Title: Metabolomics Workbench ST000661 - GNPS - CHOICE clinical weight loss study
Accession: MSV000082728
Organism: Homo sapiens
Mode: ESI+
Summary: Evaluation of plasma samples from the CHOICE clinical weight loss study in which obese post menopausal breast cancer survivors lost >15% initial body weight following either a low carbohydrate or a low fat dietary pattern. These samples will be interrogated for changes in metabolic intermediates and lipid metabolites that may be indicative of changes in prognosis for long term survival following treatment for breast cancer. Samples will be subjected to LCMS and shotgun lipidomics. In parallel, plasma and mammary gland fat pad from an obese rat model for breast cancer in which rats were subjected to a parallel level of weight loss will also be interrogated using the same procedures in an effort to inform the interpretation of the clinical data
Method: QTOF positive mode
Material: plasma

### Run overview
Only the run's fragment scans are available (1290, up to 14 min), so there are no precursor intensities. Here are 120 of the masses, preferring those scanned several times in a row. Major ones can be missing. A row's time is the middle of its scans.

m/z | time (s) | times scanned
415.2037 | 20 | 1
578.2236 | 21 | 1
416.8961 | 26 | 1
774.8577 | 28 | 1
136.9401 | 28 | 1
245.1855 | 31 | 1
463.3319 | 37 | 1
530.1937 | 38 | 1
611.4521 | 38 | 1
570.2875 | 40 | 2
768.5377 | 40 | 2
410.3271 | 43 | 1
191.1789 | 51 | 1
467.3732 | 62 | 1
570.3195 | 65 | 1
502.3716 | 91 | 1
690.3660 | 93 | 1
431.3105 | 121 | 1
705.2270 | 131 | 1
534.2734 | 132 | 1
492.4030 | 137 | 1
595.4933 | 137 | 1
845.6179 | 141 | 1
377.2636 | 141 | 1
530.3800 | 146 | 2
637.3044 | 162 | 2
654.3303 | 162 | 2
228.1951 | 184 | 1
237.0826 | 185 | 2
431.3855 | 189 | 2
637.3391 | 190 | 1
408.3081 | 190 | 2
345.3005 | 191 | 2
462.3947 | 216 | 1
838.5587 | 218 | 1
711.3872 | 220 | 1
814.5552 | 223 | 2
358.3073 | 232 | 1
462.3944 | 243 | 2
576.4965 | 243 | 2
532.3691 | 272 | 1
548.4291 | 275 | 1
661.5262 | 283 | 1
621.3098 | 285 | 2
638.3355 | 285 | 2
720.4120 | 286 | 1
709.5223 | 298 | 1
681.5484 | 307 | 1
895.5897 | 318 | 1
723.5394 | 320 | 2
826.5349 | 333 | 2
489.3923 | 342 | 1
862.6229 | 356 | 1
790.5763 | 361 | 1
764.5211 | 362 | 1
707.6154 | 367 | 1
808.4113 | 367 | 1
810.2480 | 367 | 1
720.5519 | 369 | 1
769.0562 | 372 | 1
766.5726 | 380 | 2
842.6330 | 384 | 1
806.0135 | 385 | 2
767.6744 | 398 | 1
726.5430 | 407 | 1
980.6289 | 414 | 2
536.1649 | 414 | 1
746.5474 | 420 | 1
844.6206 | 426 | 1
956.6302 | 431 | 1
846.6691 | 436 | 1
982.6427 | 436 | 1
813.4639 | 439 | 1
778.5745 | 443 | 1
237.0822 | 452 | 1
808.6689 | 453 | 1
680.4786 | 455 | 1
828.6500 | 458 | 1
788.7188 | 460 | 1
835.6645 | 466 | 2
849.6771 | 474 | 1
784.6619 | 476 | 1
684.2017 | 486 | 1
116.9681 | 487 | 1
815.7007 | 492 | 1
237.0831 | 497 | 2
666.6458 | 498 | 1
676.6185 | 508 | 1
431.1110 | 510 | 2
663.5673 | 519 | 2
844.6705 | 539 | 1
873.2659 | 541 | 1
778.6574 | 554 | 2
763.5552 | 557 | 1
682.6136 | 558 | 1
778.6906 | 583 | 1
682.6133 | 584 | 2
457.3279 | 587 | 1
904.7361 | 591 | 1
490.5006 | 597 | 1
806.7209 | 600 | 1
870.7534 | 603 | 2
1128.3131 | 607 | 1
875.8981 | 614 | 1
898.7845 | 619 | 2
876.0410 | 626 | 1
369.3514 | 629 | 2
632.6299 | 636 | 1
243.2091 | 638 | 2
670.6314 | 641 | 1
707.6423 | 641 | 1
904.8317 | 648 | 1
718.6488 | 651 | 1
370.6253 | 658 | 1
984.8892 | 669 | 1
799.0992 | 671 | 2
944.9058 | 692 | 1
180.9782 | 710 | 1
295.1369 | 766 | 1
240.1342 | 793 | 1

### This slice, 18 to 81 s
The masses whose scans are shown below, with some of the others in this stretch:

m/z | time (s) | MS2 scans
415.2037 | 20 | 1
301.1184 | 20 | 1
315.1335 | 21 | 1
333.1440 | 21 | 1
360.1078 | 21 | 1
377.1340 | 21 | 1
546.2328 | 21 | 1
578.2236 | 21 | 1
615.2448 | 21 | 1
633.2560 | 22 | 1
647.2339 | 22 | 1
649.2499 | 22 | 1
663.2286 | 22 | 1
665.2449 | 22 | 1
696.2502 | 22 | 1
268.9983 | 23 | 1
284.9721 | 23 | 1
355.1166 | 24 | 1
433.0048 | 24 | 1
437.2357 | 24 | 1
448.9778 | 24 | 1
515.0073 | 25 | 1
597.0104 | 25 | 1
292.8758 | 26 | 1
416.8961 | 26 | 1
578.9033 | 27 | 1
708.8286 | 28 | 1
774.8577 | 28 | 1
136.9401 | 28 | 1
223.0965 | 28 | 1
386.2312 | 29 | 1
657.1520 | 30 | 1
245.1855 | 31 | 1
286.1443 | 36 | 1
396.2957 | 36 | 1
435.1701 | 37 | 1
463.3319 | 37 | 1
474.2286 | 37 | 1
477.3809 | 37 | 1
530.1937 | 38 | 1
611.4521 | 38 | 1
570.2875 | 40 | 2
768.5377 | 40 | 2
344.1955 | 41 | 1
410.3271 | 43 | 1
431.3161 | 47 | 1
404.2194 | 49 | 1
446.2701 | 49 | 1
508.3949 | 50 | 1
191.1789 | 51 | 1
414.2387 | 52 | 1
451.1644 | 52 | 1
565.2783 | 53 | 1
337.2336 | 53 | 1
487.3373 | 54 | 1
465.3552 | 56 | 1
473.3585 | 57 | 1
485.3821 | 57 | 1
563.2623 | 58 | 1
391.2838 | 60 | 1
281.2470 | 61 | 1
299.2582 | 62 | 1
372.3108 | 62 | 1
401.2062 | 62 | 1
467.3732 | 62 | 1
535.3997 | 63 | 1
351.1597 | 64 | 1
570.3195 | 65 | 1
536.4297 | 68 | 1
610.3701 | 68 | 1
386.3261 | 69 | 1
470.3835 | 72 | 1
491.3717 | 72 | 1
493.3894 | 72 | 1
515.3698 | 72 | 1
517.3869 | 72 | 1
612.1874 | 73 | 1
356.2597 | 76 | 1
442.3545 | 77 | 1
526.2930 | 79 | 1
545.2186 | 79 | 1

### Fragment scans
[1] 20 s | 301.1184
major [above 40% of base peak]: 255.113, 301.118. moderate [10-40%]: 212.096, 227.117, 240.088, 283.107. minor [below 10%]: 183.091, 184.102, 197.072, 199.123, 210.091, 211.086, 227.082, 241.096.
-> Composition C16H17N2O4+; not identified further. May be an in-source fragment. Estimated probability 1.00.
Fragment ions:
- m/z 183.091 C12H11N2+
- m/z 199.123 C13H15N2+
- m/z 210.091 C14H12NO+
- m/z 211.086 C13H11N2O+
- m/z 227.082 C13H11N2O2+
- m/z 227.117 C14H15N2O+
- m/z 240.088 C14H12N2O2+•
- m/z 241.096 C14H13N2O2+
- m/z 255.113 C15H15N2O2+
- m/z 283.107 C16H15N2O3+
- m/z 301.118 C16H17N2O4+ (precursor)

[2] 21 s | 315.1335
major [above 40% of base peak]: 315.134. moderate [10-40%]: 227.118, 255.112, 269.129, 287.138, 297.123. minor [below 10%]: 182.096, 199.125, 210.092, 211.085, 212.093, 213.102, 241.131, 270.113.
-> Composition C17H19N2O4+; not identified further. Estimated probability 1.00. Class: Tetrapyrroles and derivatives. May be an in-source fragment.
Fragment ions:
- m/z 182.096 C13H12N+
- m/z 210.092 C14H12NO+
- m/z 212.093 C13H12N2O+•
- m/z 213.102 C13H13N2O+
- m/z 227.118 C14H15N2O+
- m/z 255.112 C15H15N2O2+
- m/z 269.129 C16H17N2O2+
- m/z 270.113 C16H16NO3+
- m/z 287.138 C16H19N2O3+
- m/z 297.123 C17H17N2O3+
- m/z 315.134 C17H19N2O4+ (precursor)

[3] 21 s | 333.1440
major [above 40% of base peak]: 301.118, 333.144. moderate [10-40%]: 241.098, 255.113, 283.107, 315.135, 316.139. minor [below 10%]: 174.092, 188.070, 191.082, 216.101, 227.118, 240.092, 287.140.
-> Composition C17H21N2O5+; not identified further. May be an in-source fragment. Estimated probability 0.98.
Fragment ions:
- m/z 188.070 C11H10NO2+
- m/z 191.082 C10H11N2O2+
- m/z 216.101 C13H14NO2+
- m/z 227.118 C14H15N2O+
- m/z 241.098 C14H13N2O2+
- m/z 255.113 C15H15N2O2+
- m/z 283.107 C16H15N2O3+
- m/z 287.140 C16H19N2O3+
- m/z 301.118 C16H17N2O4+
- m/z 315.135 C17H19N2O4+
- m/z 333.144 C17H21N2O5+ (precursor)

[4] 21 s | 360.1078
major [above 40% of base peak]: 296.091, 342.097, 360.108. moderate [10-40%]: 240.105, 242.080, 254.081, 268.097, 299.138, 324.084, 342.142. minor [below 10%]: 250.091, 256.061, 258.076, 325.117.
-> Composition C18H18NO7+; not identified further. Estimated probability 0.90.
Fragment ions:
- m/z 242.080 C11H14O6+•
- m/z 254.081 C15H12NO3+
- m/z 256.061 C14H10NO4+
- m/z 258.076 C14H12NO4+
- m/z 268.097 C16H14NO3+
- m/z 296.091 C17H14NO4+
- m/z 342.097 C18H16NO6+
- m/z 360.108 C18H18NO7+ (precursor)

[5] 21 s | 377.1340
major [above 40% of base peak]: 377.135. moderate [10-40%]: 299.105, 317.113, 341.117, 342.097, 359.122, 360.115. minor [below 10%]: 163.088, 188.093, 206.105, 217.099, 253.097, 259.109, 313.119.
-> Best ion formula, uncertain: C18H21N2O7+. Estimated probability 0.54.
Fragment ions:
- m/z 163.088 C9H11N2O+
- m/z 206.105 C11H14N2O2+•
- m/z 253.097 C15H13N2O2+
- m/z 259.109 C14H15N2O3+
- m/z 313.119 C17H17N2O4+
- m/z 317.113 C16H17N2O5+
- m/z 342.097 C18H16NO6+
- m/z 359.122 C18H19N2O6+
- m/z 377.135 C18H21N2O7+ (precursor)

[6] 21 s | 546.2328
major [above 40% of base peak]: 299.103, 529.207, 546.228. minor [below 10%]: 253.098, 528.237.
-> Neutral losses: NH3 to 529.207. Candidate ion formulas, none certain: C20H40N3O12S+ 0.13. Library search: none.

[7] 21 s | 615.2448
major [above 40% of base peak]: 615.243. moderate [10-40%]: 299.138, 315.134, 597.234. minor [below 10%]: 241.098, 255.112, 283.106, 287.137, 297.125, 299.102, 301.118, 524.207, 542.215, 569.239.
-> Ion C33H35N4O8+, likely [M+H]+ of C33H34N4O8; structure open. Estimated probability 0.93. Class: Tetrapyrroles and derivatives.
Fragment ions:
- m/z 241.098 C14H13N2O2+
- m/z 255.112 C15H15N2O2+
- m/z 287.137 C16H19N2O3+
- m/z 297.125 C20H15N3+•
- m/z 299.102 C16H15N2O4+
- m/z 299.138 C17H19N2O3+
- m/z 301.118 C16H17N2O4+
- m/z 315.134 C17H19N2O4+
- m/z 524.207 C32H30NO6+
- m/z 542.215 C32H32NO7+
- m/z 569.239 C32H33N4O6+
- m/z 597.234 C33H33N4O7+
- m/z 615.243 C33H35N4O8+ (precursor)

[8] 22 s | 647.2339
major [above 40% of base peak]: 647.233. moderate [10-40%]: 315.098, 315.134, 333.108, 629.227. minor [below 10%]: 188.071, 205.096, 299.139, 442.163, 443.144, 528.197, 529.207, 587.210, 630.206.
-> Neutral losses: NH3 to 630.206. Candidate ion formulas, none certain: C33H35N4O10+ 0.67. If right, neutral C33H34N4O10, [M+H]+. Assuming C33H35N4O10+: assigned ions: 630.206 C33H32N3O10+, 629.227 C33H33N4O9+, 528.197 C26H30N3O9+, 443.144 C22H23N2O8+, 333.108 C16H17N2O6+, 315.134 C17H19N2O4+, 315.098 C16H15N2O5+, 299.139 C17H19N2O3+, 205.096 C11H13N2O2+, 188.071 C11H10NO2+. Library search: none.

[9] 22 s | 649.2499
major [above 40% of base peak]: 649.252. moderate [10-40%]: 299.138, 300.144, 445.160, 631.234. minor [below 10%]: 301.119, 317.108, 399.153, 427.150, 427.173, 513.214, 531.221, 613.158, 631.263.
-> Best ion formula, uncertain: C33H37N4O10+. Another ion of the same compound would help confirm this. Estimated probability 0.88.
Fragment ions:
- m/z 299.138 C17H19N2O3+
- m/z 301.119 C16H17N2O4+
- m/z 427.150 C22H23N2O7+
- m/z 445.160 C22H25N2O8+
- m/z 649.252 C33H37N4O10+ (precursor)

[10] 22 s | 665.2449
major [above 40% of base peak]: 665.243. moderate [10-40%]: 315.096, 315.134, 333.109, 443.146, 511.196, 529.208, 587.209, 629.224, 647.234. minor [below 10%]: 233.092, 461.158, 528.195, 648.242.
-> Neutral losses: H2O to 647.234, 2 H2O to 629.224. Candidate ion formulas, none certain: C33H37N4O11+ 0.19. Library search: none.

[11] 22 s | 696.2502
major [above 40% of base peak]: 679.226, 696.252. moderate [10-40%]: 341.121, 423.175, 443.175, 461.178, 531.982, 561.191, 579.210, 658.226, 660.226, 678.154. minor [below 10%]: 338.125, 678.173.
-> Neutral losses: NH3 to 679.226. No confident formula. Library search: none.

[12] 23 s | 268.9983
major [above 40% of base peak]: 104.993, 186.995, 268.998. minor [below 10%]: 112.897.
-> Likely salt cluster ion: C6H9O6Na4+. Estimated probability 0.97.

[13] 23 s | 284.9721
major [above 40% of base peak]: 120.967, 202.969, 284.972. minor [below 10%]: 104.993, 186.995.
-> Reads as inorganic or metal-containing ion. Estimated probability 0.80.

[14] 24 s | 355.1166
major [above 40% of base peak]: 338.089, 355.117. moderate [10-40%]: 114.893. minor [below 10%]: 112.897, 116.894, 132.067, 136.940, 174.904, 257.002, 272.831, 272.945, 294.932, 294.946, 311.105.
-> Candidate ion formulas, none certain: C12H23N2O8S+ 0.20. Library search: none.

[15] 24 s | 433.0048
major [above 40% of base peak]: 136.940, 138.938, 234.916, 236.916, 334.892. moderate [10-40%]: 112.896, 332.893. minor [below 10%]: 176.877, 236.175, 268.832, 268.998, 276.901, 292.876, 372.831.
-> Reads as inorganic or metal-containing ion. Estimated probability 0.80.

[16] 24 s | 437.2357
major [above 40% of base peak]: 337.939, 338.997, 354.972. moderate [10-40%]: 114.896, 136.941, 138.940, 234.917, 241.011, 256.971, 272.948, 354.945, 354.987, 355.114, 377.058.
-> Composition C18H38NaO10+; not identified further. Another ion of the same compound would help confirm this.

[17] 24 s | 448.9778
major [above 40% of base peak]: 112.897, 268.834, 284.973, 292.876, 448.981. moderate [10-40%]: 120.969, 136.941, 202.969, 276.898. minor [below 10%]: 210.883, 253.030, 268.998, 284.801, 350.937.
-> Reads as inorganic or metal-containing ion. Estimated probability 0.80.

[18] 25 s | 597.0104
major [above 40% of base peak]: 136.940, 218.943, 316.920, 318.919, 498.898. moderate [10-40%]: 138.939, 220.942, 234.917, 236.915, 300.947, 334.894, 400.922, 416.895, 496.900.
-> Reads as inorganic or metal-containing ion. Estimated probability 0.80.

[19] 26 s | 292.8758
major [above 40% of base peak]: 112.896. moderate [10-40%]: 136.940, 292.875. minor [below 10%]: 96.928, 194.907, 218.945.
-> Likely salt cluster ion: C2H6O6ClPNaK2+. Estimated probability 0.95.

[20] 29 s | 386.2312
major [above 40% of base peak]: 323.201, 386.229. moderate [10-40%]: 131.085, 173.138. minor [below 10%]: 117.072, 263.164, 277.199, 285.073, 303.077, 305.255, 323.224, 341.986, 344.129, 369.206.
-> By mass alone: 131.085 C10H11+. Candidate ion formulas, none certain: C23H32NO4+ 0.40. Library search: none.

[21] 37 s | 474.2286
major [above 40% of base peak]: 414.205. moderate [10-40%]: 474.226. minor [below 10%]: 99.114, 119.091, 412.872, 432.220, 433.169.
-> Candidate ion formulas, none certain: C29H32NO5+ 0.21. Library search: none.

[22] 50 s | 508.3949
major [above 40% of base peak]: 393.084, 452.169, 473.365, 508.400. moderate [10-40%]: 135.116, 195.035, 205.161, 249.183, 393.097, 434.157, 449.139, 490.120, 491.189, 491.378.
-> No confident formula. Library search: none.

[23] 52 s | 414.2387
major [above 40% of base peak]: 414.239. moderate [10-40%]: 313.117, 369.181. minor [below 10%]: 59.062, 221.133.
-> Best ion formula, uncertain: C23H32N3O4+. Estimated probability 0.69.
Fragment ions:
- m/z 221.133 C17H17+
- m/z 313.117 C17H17N2O4+
- m/z 369.181 C21H25N2O4+
- m/z 414.239 C23H32N3O4+ (precursor)

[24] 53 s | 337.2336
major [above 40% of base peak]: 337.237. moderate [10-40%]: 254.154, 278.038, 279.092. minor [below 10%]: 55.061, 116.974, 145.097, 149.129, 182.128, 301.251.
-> Best ion formula, uncertain: C18H34NaO4+. Another ion of the same compound would help confirm this.

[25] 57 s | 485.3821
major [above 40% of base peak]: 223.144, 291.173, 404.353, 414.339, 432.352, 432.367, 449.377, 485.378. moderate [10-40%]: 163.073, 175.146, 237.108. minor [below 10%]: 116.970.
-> Best ion formula, uncertain: C28H53O6+. Another ion of the same compound would help confirm this.

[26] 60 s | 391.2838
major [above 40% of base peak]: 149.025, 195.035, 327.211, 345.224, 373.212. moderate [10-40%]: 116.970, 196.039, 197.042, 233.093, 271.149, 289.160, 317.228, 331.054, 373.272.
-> Best ion formula, uncertain: C24H39O4+. Much of the strong signal is not assigned to this ion.

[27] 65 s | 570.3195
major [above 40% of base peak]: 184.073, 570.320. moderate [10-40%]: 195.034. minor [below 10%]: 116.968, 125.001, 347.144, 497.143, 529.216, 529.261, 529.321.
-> Best ion formula, uncertain: C29H49NO8P+. Estimated probability 0.70. Class: Glycerophospholipids. A better scan would help confirm this.
Fragment ions:
- m/z 184.073 C5H15NO4P+
- m/z 570.320 C29H49NO8P+ (precursor)

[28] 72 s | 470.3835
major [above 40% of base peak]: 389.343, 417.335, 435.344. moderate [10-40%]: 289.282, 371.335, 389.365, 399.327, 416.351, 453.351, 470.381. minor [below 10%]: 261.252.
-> Composition C27H52NO5+; not identified further. Estimated probability 0.93.
Fragment ions:
- m/z 389.343 C26H45O2+
- m/z 389.365 C26H47NO+•
- m/z 399.327 C27H43O2+
- m/z 416.351 C27H46NO2+
- m/z 417.335 C27H45O3+
- m/z 470.381 C27H52NO5+ (precursor)

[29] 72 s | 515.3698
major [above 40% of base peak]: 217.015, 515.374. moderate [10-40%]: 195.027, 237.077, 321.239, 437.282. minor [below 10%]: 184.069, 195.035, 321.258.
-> Best ion formula, uncertain: C30H52NaO5+. Another ion of the same compound would help confirm this.

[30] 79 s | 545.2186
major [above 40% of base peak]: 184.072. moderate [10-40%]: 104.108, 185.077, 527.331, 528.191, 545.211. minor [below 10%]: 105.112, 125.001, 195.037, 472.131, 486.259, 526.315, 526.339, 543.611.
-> Neutral losses: NH3 to 528.191. Candidate ion formulas, none certain: C28H34N4NaO4S+ 0.22. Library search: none.

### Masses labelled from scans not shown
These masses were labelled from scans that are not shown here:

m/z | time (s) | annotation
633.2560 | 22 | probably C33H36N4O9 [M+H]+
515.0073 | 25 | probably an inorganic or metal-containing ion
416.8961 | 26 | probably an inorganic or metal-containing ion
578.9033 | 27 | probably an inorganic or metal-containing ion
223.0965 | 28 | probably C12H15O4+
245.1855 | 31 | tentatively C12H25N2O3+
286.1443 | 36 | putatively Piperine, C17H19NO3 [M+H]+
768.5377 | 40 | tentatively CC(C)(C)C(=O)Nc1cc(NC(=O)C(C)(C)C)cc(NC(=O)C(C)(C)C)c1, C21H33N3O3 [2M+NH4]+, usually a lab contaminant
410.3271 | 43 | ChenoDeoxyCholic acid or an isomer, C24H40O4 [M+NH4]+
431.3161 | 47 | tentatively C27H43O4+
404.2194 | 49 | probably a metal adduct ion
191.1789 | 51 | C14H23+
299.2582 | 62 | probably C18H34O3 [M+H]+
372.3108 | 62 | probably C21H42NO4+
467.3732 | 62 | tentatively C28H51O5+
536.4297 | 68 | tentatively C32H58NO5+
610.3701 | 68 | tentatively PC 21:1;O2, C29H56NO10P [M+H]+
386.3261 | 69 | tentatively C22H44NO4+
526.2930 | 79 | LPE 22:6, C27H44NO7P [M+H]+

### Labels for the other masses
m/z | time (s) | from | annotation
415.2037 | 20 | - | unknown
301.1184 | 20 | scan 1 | C16H17N2O4+
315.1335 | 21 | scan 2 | C17H19N2O4+
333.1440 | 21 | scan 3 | C17H21N2O5+
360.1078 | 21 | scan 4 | C18H18NO7+
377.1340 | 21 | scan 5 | tentatively C18H21N2O7+
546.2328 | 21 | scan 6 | unknown
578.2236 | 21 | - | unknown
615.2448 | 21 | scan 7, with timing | probably [M+H-H2O]+ of the molecule that gives 633.2560 (C33H36N4O9)
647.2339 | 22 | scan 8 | unknown
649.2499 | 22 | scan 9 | tentatively C33H37N4O10+
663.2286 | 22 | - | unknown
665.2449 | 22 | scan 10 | unknown
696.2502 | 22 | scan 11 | unknown
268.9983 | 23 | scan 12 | probably a salt cluster ion
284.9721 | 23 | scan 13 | probably an inorganic or metal-containing ion
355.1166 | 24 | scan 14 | unknown
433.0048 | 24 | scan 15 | probably an inorganic or metal-containing ion
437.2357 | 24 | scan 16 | probably C18H38NaO10+
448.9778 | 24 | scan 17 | probably an inorganic or metal-containing ion
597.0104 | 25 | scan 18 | probably an inorganic or metal-containing ion
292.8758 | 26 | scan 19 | probably a salt cluster ion
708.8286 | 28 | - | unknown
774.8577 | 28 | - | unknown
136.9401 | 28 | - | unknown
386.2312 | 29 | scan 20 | unknown
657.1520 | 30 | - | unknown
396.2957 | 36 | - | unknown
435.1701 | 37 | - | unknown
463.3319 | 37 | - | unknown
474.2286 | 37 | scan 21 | unknown
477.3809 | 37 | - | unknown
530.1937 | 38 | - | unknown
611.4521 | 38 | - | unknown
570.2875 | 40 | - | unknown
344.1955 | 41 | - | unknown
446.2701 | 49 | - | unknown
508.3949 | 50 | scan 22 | unknown
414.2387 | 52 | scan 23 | tentatively C23H32N3O4+
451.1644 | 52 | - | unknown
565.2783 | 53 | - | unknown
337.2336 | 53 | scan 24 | tentatively C18H34NaO4+
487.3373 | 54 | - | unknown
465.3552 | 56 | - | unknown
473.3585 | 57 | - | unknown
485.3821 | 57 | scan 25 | tentatively C28H53O6+
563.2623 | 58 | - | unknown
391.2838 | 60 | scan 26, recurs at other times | tentatively C24H39O4+ (the spectrum may be mixed) (perhaps background, or a peak's tail)
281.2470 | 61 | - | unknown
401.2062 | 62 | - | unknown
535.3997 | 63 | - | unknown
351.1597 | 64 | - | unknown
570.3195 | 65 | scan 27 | tentatively C29H49NO8P+
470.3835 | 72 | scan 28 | C27H52NO5+
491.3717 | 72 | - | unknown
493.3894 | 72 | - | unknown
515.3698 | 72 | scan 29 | tentatively C30H52NaO5+
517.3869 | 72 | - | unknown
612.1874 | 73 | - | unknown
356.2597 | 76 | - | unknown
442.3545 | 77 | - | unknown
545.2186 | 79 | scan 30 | unknown

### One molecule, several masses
- At 22 s, 2 masses probably come from one molecule, C33H36N4O9: 633.2560 [M+H]+ and 615.2448 [M+H-H2O]+.